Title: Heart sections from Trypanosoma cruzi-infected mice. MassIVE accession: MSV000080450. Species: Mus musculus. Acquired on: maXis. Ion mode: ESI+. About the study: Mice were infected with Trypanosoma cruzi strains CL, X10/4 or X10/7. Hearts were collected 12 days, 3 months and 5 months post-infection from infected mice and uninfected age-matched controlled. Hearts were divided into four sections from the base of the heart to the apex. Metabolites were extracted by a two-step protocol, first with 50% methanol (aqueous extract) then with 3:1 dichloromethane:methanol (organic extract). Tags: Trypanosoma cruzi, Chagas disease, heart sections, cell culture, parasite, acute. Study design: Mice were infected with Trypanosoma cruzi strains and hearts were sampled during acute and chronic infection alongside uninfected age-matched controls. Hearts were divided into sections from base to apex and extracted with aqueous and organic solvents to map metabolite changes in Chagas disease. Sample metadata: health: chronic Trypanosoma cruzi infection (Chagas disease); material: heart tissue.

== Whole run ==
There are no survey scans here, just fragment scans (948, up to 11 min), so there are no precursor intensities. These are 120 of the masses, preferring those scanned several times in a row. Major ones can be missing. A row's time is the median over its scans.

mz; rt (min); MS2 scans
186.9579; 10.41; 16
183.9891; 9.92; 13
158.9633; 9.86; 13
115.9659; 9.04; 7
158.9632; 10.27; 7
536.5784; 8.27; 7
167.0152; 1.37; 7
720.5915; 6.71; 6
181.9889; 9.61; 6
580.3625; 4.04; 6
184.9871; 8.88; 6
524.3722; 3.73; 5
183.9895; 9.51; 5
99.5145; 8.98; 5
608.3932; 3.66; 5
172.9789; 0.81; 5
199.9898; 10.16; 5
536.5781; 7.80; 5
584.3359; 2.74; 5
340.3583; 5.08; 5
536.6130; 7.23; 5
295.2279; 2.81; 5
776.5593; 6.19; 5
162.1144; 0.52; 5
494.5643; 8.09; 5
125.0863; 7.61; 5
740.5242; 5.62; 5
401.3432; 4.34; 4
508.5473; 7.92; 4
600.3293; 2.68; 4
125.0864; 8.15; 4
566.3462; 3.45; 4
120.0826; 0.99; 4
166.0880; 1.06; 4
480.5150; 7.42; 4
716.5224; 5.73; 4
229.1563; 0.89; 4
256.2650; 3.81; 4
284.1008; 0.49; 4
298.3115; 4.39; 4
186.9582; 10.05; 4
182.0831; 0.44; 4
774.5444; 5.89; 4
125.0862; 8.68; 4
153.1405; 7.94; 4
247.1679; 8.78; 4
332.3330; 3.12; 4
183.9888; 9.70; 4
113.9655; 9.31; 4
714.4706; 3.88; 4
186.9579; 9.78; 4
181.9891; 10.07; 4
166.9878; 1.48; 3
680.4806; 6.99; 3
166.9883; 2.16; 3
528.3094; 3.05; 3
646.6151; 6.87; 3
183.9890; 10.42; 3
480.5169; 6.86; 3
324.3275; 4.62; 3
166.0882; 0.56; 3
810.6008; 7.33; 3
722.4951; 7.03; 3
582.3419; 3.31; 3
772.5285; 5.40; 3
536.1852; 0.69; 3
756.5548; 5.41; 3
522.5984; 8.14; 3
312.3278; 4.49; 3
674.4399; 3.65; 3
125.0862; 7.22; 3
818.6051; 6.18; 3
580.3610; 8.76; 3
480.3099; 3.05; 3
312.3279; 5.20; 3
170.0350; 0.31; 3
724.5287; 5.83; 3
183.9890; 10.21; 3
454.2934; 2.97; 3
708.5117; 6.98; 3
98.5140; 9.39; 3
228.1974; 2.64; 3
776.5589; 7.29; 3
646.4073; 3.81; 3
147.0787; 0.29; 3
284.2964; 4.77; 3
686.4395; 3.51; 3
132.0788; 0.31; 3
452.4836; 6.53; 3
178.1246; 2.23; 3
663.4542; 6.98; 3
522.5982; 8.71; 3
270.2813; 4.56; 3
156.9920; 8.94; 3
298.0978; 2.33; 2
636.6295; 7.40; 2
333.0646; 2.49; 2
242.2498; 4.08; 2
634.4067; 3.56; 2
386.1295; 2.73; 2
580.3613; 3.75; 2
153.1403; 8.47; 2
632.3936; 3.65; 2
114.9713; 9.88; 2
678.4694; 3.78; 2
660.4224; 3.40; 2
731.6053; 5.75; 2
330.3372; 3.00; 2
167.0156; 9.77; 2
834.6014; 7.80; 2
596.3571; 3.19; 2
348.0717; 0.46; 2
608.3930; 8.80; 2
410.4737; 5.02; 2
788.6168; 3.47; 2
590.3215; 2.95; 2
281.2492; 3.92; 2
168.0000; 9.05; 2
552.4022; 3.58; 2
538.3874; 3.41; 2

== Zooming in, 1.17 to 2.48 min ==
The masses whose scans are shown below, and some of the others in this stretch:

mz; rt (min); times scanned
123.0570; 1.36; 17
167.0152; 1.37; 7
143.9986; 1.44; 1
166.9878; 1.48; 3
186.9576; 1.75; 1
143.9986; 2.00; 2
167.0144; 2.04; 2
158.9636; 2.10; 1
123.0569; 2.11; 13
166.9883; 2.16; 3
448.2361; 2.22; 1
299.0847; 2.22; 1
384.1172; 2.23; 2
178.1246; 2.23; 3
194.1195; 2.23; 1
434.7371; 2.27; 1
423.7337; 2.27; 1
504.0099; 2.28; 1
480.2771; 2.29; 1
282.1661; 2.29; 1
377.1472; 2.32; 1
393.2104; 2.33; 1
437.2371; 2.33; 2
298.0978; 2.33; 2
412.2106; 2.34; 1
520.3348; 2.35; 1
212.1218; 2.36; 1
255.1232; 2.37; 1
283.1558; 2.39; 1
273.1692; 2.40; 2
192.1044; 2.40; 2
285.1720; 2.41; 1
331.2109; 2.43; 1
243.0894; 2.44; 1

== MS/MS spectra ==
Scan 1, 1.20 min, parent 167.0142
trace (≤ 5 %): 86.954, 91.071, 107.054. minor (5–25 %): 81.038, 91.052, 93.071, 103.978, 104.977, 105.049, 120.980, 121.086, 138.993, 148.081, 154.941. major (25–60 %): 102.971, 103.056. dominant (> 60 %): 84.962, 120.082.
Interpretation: Reads as calcium adduct ion (CaC5H7N2O2+). This scan alone may not settle the call. Confidence 0.69.

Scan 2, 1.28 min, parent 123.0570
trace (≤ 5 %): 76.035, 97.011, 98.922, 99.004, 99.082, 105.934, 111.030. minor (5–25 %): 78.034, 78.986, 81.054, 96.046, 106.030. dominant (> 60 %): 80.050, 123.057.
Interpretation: Neutral losses: HCN to 96.046, HNCO to 80.050. Small ions: 80.050 C5H6N+, 78.034 C5H4N+.

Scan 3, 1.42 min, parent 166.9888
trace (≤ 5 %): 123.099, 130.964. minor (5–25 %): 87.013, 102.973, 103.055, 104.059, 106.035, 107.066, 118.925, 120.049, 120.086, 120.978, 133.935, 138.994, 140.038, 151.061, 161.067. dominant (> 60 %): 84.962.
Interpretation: Likely inorganic or metal-containing ion. This scan alone may not settle the call. Confidence 0.77.

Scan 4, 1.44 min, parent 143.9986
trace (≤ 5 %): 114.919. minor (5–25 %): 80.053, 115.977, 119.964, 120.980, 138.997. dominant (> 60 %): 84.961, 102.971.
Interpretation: Likely inorganic or metal-containing ion. Confidence 0.80.

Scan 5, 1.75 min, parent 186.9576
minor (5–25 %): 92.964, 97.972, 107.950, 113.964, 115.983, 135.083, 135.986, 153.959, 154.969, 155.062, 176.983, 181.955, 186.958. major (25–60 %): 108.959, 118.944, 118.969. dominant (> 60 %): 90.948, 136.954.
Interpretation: Likely inorganic or metal-containing ion. This scan alone may not settle the call. Confidence 0.63.

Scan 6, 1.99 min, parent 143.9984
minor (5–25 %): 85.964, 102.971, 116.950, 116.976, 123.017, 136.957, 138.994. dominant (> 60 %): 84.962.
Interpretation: Likely inorganic or metal-containing ion. This scan alone may not settle the call. Confidence 0.69.

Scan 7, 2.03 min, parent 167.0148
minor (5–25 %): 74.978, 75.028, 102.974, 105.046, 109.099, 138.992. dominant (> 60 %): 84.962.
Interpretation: Likely inorganic or metal-containing ion. Confidence 0.80.

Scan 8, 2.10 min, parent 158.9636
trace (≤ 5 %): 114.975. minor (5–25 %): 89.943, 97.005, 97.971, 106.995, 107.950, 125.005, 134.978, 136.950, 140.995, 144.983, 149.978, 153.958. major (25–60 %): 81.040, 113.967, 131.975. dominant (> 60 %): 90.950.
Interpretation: Likely salt cluster ion. This scan alone may not settle the call. Confidence 0.78.

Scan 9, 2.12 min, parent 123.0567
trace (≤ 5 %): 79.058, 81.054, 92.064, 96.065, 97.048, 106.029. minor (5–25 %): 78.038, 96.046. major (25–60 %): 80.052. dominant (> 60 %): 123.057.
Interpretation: Neutral losses: HCN to 96.046, HNCO to 80.052.

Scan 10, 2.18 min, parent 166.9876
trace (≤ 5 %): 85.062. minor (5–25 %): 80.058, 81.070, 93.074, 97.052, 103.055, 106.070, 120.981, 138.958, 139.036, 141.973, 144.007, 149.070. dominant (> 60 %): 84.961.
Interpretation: Not annotated.

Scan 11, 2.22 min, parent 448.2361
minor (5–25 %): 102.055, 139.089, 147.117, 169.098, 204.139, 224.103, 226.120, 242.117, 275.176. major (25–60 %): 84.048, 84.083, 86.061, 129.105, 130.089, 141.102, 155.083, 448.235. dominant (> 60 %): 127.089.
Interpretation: Small ions: 147.117 C11H15+, 102.055 C4H8NO2+.

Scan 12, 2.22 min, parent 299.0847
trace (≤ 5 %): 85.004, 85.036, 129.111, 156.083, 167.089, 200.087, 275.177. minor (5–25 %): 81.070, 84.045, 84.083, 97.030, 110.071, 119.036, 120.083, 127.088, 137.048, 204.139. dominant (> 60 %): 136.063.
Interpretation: Small ions: 127.088 C6H11N2O+, 110.071 C5H8N3+, 84.045 C4H6NO+, 81.070 C6H9+.

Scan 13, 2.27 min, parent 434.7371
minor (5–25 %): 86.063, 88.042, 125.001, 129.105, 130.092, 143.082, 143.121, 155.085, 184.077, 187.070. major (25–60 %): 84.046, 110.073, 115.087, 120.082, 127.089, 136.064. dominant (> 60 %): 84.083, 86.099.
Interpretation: Small ions: 155.085 C12H11+, 115.087 C5H11N2O+.

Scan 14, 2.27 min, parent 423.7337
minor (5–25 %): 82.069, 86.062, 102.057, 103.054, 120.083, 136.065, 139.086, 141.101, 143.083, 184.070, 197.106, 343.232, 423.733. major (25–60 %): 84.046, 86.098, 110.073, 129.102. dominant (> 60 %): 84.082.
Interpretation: Small ions: 103.054 C8H7+.

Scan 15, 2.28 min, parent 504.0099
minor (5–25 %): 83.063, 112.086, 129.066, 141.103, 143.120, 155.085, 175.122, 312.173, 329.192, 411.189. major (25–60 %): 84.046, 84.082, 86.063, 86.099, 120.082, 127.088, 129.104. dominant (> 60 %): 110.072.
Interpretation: Small ions: 155.085 C12H11+, 141.103 C7H13N2O+, 129.066 C5H9N2O2+, 112.086 C5H10N3+.

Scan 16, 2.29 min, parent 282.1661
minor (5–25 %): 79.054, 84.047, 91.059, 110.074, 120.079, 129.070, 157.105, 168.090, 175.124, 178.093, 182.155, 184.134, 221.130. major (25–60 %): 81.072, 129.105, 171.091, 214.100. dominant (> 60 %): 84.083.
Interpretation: Small ions: 79.054 C6H7+.

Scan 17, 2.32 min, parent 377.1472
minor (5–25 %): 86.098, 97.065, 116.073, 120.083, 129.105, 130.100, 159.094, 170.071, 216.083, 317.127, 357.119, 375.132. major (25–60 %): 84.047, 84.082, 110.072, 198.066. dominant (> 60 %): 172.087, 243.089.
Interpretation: Likely Riboflavin, Cc1cc2nc3c(=O)[nH]c(=O)nc-3n(CC(O)C(O)C(O)CO)c2cc1C (C17H20N4O6, [M+H]+). Confidence 0.80.
Possible structures for C17H20N4O6 [M+H]+ (probability): Riboflavin, Cc1cc2nc3c(=O)[nH]c(=O)nc-3n(CC(O)C(O)C(O)CO)c2cc1C, p=0.80 | Cc1ccc2c(nc3c(=O)[nH]c(=O)nc-3n2CC(O)C(O)C(O)CO)c1C, p=0.09 | Cc1ccc2nc3c(=O)[nH]c(=O)nc-3n(CC(O)C(O)C(O)CO)c2c1C, p=0.05 | something else, p=0.06

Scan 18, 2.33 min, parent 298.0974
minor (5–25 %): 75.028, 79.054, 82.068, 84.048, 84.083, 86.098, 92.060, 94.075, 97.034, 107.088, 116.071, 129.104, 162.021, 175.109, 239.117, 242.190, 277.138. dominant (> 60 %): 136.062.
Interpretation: Tentatively 5'-methylthioadenosine, CSCC1OC(n2cnc3c(N)ncnc32)C(O)C1O or a related isomer (C11H15N5O3S, [M+H]+). Confidence 0.56.
Possible structures for C11H15N5O3S [M+H]+ (probability): 5'-methylthioadenosine, CSCC1OC(n2cnc3c(N)ncnc32)C(O)C1O, p=0.36 | CSC1C(O)C(CO)OC1n1cnc2c(N)ncnc21, p=0.07 | CC1(n2cnc3c(N)ncnc32)OC(CO)C(O)C1S, p=0.04 | something else, p=0.53

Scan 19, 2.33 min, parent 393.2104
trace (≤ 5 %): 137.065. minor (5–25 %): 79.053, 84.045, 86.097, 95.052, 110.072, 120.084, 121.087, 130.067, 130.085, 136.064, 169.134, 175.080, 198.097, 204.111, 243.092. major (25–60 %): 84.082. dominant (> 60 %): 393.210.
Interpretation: Small ions: 169.134 C9H17N2O+, 86.097 C5H12N+, 84.045 C4H6NO+.

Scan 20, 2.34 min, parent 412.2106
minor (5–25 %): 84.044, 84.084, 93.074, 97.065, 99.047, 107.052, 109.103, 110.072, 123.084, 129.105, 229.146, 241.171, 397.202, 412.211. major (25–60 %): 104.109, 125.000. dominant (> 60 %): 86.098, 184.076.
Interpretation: Ion C17H35NO8P+, likely [M+H]+ of C17H34NO8P; structure open. This scan alone may not settle the call. Confidence 0.70.

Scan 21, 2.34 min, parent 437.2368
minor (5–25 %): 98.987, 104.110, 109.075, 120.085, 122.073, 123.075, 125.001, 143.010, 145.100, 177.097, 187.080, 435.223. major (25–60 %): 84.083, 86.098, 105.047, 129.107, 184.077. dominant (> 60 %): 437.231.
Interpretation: Unknown.

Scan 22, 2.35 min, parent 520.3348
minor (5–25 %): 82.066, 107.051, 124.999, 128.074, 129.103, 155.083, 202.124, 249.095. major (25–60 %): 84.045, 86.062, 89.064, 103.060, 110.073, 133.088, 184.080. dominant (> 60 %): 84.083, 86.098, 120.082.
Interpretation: Ion formula probably C22H50NO12+. This scan alone may not settle the call. Some main peaks are unassigned, so the spectrum may be mixed.

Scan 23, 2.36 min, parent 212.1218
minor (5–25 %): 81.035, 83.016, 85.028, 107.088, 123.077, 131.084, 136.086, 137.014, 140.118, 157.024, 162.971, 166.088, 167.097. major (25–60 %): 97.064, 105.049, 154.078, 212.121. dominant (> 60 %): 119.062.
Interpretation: Ion formula probably C10H18N3S+.

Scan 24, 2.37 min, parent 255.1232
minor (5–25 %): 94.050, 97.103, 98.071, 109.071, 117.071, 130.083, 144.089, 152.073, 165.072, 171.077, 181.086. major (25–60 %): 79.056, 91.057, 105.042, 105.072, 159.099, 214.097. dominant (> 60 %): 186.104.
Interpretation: Ion formula probably C13H19O5+. The call may need more than this one scan. Some main peaks are unassigned, so the spectrum may be mixed.

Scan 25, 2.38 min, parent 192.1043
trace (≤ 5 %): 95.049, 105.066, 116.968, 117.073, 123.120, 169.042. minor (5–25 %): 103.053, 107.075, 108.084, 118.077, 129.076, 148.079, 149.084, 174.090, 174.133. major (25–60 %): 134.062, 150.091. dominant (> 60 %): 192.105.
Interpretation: Neutral losses: C2H5NO2 to 117.073.

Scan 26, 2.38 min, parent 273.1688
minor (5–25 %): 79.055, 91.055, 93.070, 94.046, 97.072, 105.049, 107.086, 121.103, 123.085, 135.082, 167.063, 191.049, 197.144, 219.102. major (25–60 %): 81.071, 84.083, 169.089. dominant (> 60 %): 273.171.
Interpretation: Small ions: 107.086 C8H11+, 93.070 C7H9+, 91.055 C7H7+, 79.055 C6H7+.

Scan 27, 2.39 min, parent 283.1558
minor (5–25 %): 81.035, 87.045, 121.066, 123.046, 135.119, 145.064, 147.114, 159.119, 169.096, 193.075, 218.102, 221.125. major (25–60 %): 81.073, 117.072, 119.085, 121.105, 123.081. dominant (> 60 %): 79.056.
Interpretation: The ion is C15H23O5+. This scan alone may not settle the call. Some main peaks are unassigned, so the spectrum may be mixed.

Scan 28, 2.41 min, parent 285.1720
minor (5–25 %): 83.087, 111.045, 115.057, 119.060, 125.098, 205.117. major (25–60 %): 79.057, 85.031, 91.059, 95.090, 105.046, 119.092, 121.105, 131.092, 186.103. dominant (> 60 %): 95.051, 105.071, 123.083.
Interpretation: Small ions: 119.060 C7H7N2+, 111.045 C6H7O2+, 83.087 C6H11+.

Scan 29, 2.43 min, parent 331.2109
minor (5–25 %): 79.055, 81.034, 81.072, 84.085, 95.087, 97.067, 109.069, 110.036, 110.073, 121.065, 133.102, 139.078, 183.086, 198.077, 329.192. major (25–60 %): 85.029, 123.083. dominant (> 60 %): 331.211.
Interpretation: Ion formula probably C17H31O6+. The call may need more than this one scan.

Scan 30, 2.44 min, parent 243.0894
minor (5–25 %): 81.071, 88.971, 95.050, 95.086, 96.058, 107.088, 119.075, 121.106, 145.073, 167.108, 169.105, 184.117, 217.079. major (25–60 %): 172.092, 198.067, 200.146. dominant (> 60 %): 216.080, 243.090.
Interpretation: Neutral losses: CH3NO to 198.067. Small ions: 95.086 C7H11+.

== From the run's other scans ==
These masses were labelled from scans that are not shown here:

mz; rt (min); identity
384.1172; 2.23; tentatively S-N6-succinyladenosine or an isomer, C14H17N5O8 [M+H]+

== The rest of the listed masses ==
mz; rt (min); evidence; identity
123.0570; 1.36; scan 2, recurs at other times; not assigned (perhaps background, or a peak's tail)
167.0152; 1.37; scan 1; probably a calcium adduct ion
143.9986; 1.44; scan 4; probably an inorganic or metal-containing ion
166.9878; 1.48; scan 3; probably an inorganic or metal-containing ion
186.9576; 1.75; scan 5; probably an inorganic or metal-containing ion
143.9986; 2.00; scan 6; probably an inorganic or metal-containing ion
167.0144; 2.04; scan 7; probably an inorganic or metal-containing ion
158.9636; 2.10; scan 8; probably a salt cluster ion
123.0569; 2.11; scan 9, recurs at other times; not assigned (perhaps background, or a peak's tail)
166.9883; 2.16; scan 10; not assigned
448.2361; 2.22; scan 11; not assigned
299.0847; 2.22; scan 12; not assigned
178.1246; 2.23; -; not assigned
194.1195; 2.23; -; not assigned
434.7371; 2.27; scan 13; not assigned
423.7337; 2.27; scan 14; not assigned
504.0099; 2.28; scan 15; not assigned
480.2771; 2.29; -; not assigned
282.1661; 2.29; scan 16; not assigned
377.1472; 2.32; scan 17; likely Riboflavin, C17H20N4O6 [M+H]+
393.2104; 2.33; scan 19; not assigned
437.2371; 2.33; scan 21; not assigned
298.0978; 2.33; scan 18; tentatively 5'-methylthioadenosine or an isomer, C11H15N5O3S [M+H]+
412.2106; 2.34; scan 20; probably C17H34NO8P [M+H]+
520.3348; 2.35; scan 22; tentatively C22H50NO12+ (the spectrum may be mixed)
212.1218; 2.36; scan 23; tentatively C10H18N3S+
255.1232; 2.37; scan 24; tentatively C13H19O5+ (the spectrum may be mixed)
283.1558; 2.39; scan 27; probably C15H23O5+ (the spectrum may be mixed)
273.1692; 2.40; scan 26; not assigned
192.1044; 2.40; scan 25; not assigned
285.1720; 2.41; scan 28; not assigned
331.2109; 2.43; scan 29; tentatively C17H31O6+
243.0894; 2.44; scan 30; not assigned